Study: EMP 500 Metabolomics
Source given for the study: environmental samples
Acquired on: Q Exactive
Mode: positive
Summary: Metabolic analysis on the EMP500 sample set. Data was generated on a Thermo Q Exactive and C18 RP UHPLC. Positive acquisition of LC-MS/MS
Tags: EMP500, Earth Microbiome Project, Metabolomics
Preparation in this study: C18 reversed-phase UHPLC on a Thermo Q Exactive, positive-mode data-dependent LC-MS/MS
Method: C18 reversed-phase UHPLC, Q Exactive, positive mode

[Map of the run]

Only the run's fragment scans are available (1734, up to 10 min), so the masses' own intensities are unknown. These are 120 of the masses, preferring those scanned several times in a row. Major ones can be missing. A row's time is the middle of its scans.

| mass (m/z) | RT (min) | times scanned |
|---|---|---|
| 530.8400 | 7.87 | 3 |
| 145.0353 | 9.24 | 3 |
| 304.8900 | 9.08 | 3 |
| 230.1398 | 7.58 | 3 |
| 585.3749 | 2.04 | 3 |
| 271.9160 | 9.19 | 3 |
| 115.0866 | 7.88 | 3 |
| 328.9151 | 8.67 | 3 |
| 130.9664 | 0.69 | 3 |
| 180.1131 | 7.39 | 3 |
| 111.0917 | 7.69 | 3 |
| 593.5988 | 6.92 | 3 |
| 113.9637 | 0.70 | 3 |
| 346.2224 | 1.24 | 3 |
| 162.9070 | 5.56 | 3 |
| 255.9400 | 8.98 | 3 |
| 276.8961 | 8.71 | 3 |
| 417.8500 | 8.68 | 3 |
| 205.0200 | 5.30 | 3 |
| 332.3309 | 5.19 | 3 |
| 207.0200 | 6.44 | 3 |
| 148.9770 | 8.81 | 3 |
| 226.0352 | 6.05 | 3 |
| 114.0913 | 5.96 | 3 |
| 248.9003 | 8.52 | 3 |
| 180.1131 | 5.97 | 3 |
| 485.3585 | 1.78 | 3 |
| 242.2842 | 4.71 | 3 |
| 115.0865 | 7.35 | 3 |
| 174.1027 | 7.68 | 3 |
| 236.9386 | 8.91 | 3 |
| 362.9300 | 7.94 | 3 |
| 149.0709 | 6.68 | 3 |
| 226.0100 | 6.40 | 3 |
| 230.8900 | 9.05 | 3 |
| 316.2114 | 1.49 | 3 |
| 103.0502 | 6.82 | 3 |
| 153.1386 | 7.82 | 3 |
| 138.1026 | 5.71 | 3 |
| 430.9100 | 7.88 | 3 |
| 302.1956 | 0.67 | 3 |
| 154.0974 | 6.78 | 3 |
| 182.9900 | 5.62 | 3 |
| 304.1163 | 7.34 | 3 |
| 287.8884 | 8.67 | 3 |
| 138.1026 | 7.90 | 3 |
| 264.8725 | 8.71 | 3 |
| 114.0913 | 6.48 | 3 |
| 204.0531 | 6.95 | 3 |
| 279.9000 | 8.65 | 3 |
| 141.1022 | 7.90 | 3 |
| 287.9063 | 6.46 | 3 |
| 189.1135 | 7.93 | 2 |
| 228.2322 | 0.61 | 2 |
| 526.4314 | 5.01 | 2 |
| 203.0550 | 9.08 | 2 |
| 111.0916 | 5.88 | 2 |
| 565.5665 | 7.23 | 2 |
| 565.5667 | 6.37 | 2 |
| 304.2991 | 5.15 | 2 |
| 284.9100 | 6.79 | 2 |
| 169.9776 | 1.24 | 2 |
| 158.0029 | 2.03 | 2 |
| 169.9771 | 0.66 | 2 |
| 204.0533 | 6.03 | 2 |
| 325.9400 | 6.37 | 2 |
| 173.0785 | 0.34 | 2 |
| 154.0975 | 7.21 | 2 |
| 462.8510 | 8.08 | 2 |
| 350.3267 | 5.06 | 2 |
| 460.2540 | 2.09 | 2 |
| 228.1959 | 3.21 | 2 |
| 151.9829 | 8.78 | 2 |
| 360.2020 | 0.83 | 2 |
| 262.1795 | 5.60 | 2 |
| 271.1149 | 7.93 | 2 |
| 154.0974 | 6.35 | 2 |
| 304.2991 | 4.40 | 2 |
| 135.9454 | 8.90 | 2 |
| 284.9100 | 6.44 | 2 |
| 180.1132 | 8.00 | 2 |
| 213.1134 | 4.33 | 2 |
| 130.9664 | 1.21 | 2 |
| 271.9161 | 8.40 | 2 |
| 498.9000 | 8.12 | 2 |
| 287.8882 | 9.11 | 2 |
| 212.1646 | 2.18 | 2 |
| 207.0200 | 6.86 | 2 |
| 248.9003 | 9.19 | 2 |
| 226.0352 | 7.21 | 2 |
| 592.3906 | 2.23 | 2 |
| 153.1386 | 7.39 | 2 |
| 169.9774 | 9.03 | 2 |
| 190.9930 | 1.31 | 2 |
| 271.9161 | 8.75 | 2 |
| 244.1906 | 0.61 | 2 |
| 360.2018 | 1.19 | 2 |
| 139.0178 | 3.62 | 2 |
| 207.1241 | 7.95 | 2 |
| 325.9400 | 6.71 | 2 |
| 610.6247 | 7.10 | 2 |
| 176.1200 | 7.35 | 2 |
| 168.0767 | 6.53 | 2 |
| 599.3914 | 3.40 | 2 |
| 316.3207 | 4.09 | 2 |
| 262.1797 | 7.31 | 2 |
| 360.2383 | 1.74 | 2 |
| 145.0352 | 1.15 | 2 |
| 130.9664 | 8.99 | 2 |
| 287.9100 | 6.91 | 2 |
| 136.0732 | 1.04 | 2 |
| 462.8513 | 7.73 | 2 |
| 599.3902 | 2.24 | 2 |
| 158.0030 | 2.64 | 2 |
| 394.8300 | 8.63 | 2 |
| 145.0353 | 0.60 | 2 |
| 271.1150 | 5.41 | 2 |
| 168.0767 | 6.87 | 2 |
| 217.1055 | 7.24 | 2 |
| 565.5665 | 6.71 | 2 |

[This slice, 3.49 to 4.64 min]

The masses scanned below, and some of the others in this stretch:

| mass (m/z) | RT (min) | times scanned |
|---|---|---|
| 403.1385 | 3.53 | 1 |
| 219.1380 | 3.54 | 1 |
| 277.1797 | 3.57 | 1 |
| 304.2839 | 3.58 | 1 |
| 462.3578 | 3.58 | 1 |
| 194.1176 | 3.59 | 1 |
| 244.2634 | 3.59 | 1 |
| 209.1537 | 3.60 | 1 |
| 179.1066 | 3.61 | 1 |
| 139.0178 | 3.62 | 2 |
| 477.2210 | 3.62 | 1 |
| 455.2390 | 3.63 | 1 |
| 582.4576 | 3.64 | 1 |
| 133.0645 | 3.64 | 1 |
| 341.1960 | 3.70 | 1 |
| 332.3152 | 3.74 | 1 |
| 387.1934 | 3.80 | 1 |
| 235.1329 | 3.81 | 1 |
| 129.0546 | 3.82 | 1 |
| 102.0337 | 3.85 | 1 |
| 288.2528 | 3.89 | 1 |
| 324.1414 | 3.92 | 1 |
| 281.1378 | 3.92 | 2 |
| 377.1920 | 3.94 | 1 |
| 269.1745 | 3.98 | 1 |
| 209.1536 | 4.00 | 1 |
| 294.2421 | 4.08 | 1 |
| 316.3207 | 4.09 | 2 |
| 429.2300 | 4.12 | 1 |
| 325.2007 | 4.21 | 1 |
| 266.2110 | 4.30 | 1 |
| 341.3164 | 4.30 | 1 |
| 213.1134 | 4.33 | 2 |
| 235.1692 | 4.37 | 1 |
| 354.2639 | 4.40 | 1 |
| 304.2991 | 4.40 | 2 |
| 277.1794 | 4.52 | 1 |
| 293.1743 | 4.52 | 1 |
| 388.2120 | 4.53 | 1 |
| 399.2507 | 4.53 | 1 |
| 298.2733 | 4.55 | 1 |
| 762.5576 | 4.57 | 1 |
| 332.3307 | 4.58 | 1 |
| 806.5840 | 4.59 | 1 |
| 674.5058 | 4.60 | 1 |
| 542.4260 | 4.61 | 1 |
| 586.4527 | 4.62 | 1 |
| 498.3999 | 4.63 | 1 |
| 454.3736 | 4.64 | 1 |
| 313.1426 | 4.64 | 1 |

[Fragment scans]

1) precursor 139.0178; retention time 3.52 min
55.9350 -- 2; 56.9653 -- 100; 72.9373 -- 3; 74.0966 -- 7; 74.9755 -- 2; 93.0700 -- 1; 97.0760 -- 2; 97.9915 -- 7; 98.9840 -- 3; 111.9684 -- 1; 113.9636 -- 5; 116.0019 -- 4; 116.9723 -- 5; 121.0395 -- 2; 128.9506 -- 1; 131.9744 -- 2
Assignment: Reads as inorganic or metal-containing ion.

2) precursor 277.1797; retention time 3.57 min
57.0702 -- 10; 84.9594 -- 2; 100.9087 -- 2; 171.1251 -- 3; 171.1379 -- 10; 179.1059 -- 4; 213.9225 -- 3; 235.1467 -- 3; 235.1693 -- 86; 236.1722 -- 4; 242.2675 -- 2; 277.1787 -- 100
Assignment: C17H25O3+; most likely C17H24O3 as [M+H]+. No structure assigned.
Structure candidates for C17H24O3 [M+H]+, most likely first: (2,6-ditert-butyl-4-formylphenyl) acetate, CC(=O)Oc1c(C(C)(C)C)cc(C=O)cc1C(C)(C)C (0.21) | (2,4-ditert-butyl-6-formylphenyl) acetate, CC(=O)Oc1c(C=O)cc(C(C)(C)C)cc1C(C)(C)C (0.05) | (3,6-ditert-butyl-2-formylphenyl) acetate, CC(=O)Oc1c(C(C)(C)C)ccc(C(C)(C)C)c1C=O (0.03) | CC(=O)OC=C1C=C(C(C)(C)C)C(=O)C(C(C)(C)C)=C1 (0.03) | not listed (0.68)
Fragment ions: 57.0702 = C4H9+ | 171.1379 = C10H19O2+ | 179.1059 = C11H15O2+ | 235.1693 = C15H23O2+ | 277.1787 = C17H25O3+ (precursor)

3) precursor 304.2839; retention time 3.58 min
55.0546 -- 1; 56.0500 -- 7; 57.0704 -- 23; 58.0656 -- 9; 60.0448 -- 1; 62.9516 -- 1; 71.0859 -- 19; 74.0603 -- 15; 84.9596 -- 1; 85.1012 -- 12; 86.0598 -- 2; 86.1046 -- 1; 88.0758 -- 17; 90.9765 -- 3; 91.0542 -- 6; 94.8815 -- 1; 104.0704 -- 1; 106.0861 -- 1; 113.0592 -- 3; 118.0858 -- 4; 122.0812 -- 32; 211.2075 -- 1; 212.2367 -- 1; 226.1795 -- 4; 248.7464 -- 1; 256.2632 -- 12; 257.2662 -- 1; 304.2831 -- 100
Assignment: C17H38NO3+; most likely C17H37NO3 as [M+H]+. No structure assigned. Class: Organonitrogen compounds.
Structure candidates for C17H37NO3 [M+H]+, most likely first: N,N-bis(2-hydroxyethyl)tridecan-1-amine oxide, CCCCCCCCCCCCC[N+]([O-])(CCO)CCO (0.49) | not listed (0.51)
Fragment ions: 56.0500 = C3H6N+ | 57.0704 = C4H9+ | 58.0656 = C3H8N+ | 71.0859 = C5H11+ | 74.0603 = C3H8NO+ | 85.1012 = C6H13+ | 86.0598 = C4H8NO+ | 88.0758 = C4H10NO+ | 91.0542 = C7H7+ | 113.0592 = C6H9O2+ | 118.0858 = C5H12NO2+ | 122.0812 = C4H12NO3+ | 256.2632 = C16H34NO+ | 304.2831 = C17H38NO3+ (precursor)

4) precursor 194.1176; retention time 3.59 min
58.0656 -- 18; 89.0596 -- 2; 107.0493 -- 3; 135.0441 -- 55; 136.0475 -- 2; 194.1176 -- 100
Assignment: C11H16NO2+; most likely C11H16NO2 as [M]+. No structure assigned.
Structure candidates for C11H16NO2 [M]+, most likely first: (4-carboxyphenyl)methyl-trimethylazanium, C[N+](C)(C)Cc1ccc(C(=O)O)cc1 (0.57) | (3-carboxyphenyl)methyl-trimethylazanium, C[N+](C)(C)Cc1cccc(C(=O)O)c1 (0.06) | not listed (0.37)
Fragment ions: 58.0656 = C3H8N+ | 107.0493 = C7H7O+ | 135.0441 = C8H7O2+ | 194.1176 = C11H16NO2+ (precursor)

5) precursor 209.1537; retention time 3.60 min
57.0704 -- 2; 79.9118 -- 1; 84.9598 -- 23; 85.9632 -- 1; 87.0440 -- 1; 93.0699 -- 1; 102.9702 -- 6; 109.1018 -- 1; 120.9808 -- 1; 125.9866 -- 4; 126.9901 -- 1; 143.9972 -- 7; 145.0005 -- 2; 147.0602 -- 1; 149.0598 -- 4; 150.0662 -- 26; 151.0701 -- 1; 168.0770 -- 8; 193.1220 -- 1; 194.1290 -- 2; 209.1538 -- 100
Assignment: The ion is C13H21O2+. A better scan would help confirm this.

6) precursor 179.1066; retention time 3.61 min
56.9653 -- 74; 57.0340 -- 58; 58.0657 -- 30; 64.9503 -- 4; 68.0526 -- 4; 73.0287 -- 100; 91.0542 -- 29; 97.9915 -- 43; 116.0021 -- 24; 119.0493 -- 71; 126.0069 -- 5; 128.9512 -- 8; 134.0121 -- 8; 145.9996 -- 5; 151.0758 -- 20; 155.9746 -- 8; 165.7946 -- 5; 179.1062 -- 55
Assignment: C11H15O2+; most likely C11H14O2 as [M+H]+. No structure assigned.
Structure candidates for C11H14O2 [M+H]+, most likely first: 1-(4-ethoxyphenyl)propan-1-one, CCOc1ccc(C(=O)CC)cc1 (0.10) | not listed (0.90)
Fragment ions: 57.0340 = C3H5O+ | 73.0287 = C3H5O2+ | 91.0542 = C7H7+ | 119.0493 = C8H7O+ | 151.0758 = C9H11O2+ | 179.1062 = C11H15O2+ (precursor)

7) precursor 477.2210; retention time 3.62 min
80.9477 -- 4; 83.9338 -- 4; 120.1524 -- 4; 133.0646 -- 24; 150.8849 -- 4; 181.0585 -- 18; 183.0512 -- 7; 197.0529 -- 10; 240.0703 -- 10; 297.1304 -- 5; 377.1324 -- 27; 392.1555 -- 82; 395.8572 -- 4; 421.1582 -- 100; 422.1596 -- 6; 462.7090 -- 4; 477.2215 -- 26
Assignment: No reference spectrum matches. Ranked ion formulas (unconfirmed): C22H34N2NaO8+, score 0.14. Mass differences fit C4H8 to 421.1582.

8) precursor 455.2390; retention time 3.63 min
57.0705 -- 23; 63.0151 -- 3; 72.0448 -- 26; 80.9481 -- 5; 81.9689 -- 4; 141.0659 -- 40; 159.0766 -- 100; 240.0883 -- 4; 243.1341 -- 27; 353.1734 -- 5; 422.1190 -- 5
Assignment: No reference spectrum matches. Ranked ion formulas (unconfirmed): C22H35N2O8+, score 0.38. By mass alone: 159.0766 C6H11N2O3+, 141.0659 C6H9N2O2+, 72.0448 C3H6NO+, 57.0705 C4H9+.

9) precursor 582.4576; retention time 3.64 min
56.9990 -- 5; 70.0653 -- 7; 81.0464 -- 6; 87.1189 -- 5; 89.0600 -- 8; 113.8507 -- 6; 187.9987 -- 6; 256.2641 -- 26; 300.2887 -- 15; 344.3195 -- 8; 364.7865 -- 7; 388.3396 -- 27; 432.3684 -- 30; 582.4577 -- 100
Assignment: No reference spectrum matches. No confident formula. By mass alone: 89.0600 C4H9O2+, 70.0653 C4H8N+. Often a marker: 89.0600 (polyethylene glycol unit), 70.0653 (proline immonium); isomers are possible.

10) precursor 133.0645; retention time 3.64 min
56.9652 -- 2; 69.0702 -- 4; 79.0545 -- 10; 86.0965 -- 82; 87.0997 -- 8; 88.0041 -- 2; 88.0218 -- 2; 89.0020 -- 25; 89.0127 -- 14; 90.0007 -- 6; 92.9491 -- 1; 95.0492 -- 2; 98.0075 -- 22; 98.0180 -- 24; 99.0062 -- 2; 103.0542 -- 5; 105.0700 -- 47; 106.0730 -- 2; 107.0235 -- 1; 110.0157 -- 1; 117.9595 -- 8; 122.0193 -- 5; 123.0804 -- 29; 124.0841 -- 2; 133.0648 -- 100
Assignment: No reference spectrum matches. No confident formula. Mass differences fit CO to 105.0700. By mass alone: 105.0700 C8H9+, 103.0542 C8H7+, 86.0965 C5H12N+, 79.0545 C6H7+. Often a marker: 86.0965 (leucine or isoleucine immonium); isomers are possible.

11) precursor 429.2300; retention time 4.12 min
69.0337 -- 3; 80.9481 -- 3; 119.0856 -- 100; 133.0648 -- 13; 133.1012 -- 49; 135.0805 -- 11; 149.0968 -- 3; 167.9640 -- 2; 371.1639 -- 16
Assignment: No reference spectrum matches. Ranked ion formulas (unconfirmed): C25H34ClN2O2+, score 0.12. By mass alone: 133.1012 C10H13+, 119.0856 C9H11+.

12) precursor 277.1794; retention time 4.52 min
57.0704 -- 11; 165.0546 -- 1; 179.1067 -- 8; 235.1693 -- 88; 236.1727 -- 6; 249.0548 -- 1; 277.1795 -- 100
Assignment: Tentatively (2,6-ditert-butyl-4-formylphenyl) acetate, CC(=O)Oc1c(C(C)(C)C)cc(C=O)cc1C(C)(C)C or a related isomer (C17H24O3, [M+H]+).
Structure candidates for C17H24O3 [M+H]+, most likely first: (2,6-ditert-butyl-4-formylphenyl) acetate, CC(=O)Oc1c(C(C)(C)C)cc(C=O)cc1C(C)(C)C (0.27) | (2,4-ditert-butyl-6-formylphenyl) acetate, CC(=O)Oc1c(C=O)cc(C(C)(C)C)cc1C(C)(C)C (0.05) | (3,6-ditert-butyl-2-formylphenyl) acetate, CC(=O)Oc1c(C(C)(C)C)ccc(C(C)(C)C)c1C=O (0.03) | CC(=O)OC=C1C=C(C(C)(C)C)C(=O)C(C(C)(C)C)=C1 (0.03) | not listed (0.62)
Fragment ions: 57.0704 = C4H9+ | 179.1067 = C11H15O2+ | 235.1693 = C15H23O2+ | 277.1795 = C17H25O3+ (precursor)

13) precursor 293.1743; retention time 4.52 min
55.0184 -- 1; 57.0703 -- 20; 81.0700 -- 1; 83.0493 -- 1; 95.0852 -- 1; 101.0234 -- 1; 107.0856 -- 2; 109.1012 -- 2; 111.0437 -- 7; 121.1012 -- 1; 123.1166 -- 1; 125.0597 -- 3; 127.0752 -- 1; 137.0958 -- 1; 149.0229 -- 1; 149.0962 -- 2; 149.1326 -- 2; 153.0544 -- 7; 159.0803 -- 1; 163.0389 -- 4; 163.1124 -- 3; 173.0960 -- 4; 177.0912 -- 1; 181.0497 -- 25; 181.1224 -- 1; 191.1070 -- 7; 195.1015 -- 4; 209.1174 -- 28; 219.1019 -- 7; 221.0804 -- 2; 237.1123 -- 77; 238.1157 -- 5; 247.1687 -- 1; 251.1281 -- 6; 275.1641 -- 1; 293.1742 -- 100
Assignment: C17H25O4+; most likely C17H24O4 as [M+H]+. No structure assigned.
Fragment ions: 57.0703 = C4H9+ | 111.0437 = C6H7O2+ | 153.0544 = C8H9O3+ | 163.0389 = C9H7O3+ | 163.1124 = C11H15O+ | 173.0960 = C12H13O+ | 181.0497 = C9H9O4+ | 191.1070 = C12H15O2+ | 195.1015 = C11H15O3+ | 209.1174 = C12H17O3+ | 219.1019 = C13H15O3+ | 237.1123 = C13H17O4+ | 251.1281 = C14H19O4+ | 293.1742 = C17H25O4+ (precursor)

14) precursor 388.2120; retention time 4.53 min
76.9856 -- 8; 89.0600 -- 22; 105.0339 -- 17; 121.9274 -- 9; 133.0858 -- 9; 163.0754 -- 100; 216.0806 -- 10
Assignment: Ion formula probably C22H30NO5+.
Fragment ions: 105.0339 = C7H5O+ | 163.0754 = C10H11O2+

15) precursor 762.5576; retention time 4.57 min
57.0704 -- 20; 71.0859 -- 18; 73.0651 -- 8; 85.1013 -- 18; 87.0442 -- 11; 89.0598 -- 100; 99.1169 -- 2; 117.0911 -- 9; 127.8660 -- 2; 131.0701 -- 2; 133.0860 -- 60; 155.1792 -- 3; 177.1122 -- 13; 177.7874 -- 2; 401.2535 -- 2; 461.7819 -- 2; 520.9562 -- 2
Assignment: C37H80NO14+; most likely C37H76O14 as [M+NH4]+. No structure assigned. Class: Organooxygen compounds.
Structure candidates for C37H76O14 [M+NH4]+, most likely first: CCCCCCCCCCCOCCOCCOCCOCCOCCOCCOCCOCCOCCOCCOCCOCCOCCO (0.48) | not listed (0.52)
Fragment ions: 57.0704 = C4H9+ | 71.0859 = C5H11+ | 73.0651 = C4H9O+ | 85.1013 = C6H13+ | 87.0442 = C4H7O2+ | 89.0598 = C4H9O2+ | 117.0911 = C6H13O2+ | 133.0860 = C6H13O3+ | 177.1122 = C8H17O4+

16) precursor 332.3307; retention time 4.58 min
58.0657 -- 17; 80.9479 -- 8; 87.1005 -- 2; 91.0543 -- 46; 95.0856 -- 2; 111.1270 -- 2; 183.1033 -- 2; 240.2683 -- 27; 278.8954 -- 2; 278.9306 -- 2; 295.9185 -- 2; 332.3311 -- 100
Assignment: Likely Benzyl-dimethyl-tetradecylammonium, CCCCCCCCCCCCCC[N+](C)(C)Cc1ccccc1 or a close isomer (C23H42N, [M]+). Class: Benzene and substituted derivatives.
Fragment ions: 58.0657 = C3H8N+ | 91.0543 = C7H7+ | 95.0856 = C7H11+ | 240.2683 = C16H34N+ | 332.3311 = C23H42N+ (precursor)

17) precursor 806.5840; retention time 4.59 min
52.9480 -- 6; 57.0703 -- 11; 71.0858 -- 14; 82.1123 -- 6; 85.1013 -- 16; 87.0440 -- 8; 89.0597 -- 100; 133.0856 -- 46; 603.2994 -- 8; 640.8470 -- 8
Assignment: Tentatively CCCCCCCCCCCOCCOCCOCCOCCOCCOCCOCCOCCOCCOCCOCCOCCOCCOCCO or a related isomer (C39H80O15, [M+NH4]+). A better scan would help confirm this.
Structure candidates for C39H80O15 [M+NH4]+, most likely first: CCCCCCCCCCCOCCOCCOCCOCCOCCOCCOCCOCCOCCOCCOCCOCCOCCOCCO (0.27) | not listed (0.73)
Fragment ions: 57.0703 = C4H9+ | 71.0858 = C5H11+ | 85.1013 = C6H13+ | 87.0440 = C4H7O2+ | 89.0597 = C4H9O2+ | 133.0856 = C6H13O3+

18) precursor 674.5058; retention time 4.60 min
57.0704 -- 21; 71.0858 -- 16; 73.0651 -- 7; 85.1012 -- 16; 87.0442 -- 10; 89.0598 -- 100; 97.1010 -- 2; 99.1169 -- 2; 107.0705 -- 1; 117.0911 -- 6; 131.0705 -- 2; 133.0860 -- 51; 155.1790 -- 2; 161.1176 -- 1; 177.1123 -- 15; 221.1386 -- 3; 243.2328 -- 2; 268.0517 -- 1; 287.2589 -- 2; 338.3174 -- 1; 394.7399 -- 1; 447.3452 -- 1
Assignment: Tentatively CCCCCCCCCCCOCCOCCOCCOCCOCCOCCOCCOCCOCCOCCOCCO or a related isomer (C33H68O12, [M+NH4]+). Class: Organooxygen compounds.
Fragment ions: 57.0704 = C4H9+ | 71.0858 = C5H11+ | 73.0651 = C4H9O+ | 85.1012 = C6H13+ | 87.0442 = C4H7O2+ | 89.0598 = C4H9O2+ | 117.0911 = C6H13O2+ | 133.0860 = C6H13O3+ | 177.1123 = C8H17O4+

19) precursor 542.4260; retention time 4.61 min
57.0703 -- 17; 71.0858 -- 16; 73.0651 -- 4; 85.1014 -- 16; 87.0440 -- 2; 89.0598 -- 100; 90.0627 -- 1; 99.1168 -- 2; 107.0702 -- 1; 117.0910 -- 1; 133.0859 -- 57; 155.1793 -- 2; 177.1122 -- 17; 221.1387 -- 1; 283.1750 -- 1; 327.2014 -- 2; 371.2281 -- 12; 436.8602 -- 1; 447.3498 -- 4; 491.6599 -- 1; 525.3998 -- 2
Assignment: Tentatively CCCCCCCCCCCOCCOCCOCCOCCOCCOCCOCCOCCO or a related isomer (C27H56O9, [M+NH4]+). Class: Organooxygen compounds.
Fragment ions: 57.0703 = C4H9+ | 71.0858 = C5H11+ | 73.0651 = C4H9O+ | 85.1014 = C6H13+ | 89.0598 = C4H9O2+ | 133.0859 = C6H13O3+ | 177.1122 = C8H17O4+ | 371.2281 = C16H35O9+

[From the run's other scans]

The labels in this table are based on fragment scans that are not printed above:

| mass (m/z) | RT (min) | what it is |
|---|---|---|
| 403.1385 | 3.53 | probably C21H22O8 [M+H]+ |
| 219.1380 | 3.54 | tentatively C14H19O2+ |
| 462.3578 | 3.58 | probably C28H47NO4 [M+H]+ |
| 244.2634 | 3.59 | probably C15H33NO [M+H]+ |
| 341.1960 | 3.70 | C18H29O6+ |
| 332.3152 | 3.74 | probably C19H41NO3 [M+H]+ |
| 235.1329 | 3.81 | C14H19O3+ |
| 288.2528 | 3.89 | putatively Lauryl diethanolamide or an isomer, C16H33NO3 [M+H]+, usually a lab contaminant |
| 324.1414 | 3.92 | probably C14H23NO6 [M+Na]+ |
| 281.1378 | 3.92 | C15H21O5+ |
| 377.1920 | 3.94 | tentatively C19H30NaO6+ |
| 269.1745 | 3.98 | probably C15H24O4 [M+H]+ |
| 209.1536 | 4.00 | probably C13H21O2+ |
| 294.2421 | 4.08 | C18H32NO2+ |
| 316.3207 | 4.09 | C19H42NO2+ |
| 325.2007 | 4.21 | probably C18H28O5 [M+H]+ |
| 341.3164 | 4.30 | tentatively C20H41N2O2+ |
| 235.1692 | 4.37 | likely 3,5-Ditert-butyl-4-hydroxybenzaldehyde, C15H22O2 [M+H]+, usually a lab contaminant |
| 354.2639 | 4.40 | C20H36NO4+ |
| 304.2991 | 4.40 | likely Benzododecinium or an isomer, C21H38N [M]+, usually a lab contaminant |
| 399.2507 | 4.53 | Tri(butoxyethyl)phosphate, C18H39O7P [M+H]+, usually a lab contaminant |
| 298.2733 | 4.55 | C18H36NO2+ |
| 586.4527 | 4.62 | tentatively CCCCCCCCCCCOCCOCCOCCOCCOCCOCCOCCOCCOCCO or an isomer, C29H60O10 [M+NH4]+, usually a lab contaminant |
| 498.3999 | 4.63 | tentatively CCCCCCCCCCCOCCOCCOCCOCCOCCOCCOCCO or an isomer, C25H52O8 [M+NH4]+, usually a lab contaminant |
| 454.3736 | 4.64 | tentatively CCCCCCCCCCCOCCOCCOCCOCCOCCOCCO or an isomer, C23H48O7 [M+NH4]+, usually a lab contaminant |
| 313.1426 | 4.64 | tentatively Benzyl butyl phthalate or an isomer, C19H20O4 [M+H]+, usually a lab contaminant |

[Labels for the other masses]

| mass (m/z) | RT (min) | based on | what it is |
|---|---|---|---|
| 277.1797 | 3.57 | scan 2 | probably C17H24O3 [M+H]+ |
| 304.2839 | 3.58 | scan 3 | probably C17H37NO3 [M+H]+ |
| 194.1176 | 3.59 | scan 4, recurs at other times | probably C11H16NO2 [M]+ (perhaps background, or a peak's tail) |
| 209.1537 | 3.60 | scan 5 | probably C13H21O2+ |
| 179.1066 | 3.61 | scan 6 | probably C11H14O2 [M+H]+ |
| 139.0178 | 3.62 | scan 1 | probably an inorganic or metal-containing ion |
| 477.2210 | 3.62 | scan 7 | unassigned |
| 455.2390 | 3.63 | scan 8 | unassigned |
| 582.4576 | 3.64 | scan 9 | unassigned |
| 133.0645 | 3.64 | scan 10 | unassigned |
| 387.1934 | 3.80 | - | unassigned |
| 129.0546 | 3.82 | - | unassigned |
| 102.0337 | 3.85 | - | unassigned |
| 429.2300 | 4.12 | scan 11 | unassigned |
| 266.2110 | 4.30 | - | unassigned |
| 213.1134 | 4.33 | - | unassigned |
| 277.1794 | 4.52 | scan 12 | tentatively (2,6-ditert-butyl-4-formylphenyl) acetate or an isomer, C17H24O3 [M+H]+, usually a lab contaminant |
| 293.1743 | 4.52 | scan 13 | probably C17H24O4 [M+H]+ |
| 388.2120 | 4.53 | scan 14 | tentatively C22H30NO5+ |
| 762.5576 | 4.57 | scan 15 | probably C37H76O14 [M+NH4]+, in a PEG-type series, so probably a contaminant |
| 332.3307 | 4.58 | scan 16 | likely Benzyl-dimethyl-tetradecylammonium or an isomer, C23H42N [M]+, usually a lab contaminant |
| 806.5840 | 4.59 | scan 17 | tentatively CCCCCCCCCCCOCCOCCOCCOCCOCCOCCOCCOCCOCCOCCOCCOCCOCCOCCO or an isomer, C39H80O15 [M+NH4]+, usually a lab contaminant |
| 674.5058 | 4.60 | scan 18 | tentatively CCCCCCCCCCCOCCOCCOCCOCCOCCOCCOCCOCCOCCOCCOCCO or an isomer, C33H68O12 [M+NH4]+, usually a lab contaminant |
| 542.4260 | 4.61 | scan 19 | tentatively CCCCCCCCCCCOCCOCCOCCOCCOCCOCCOCCOCCO or an isomer, C27H56O9 [M+NH4]+, usually a lab contaminant |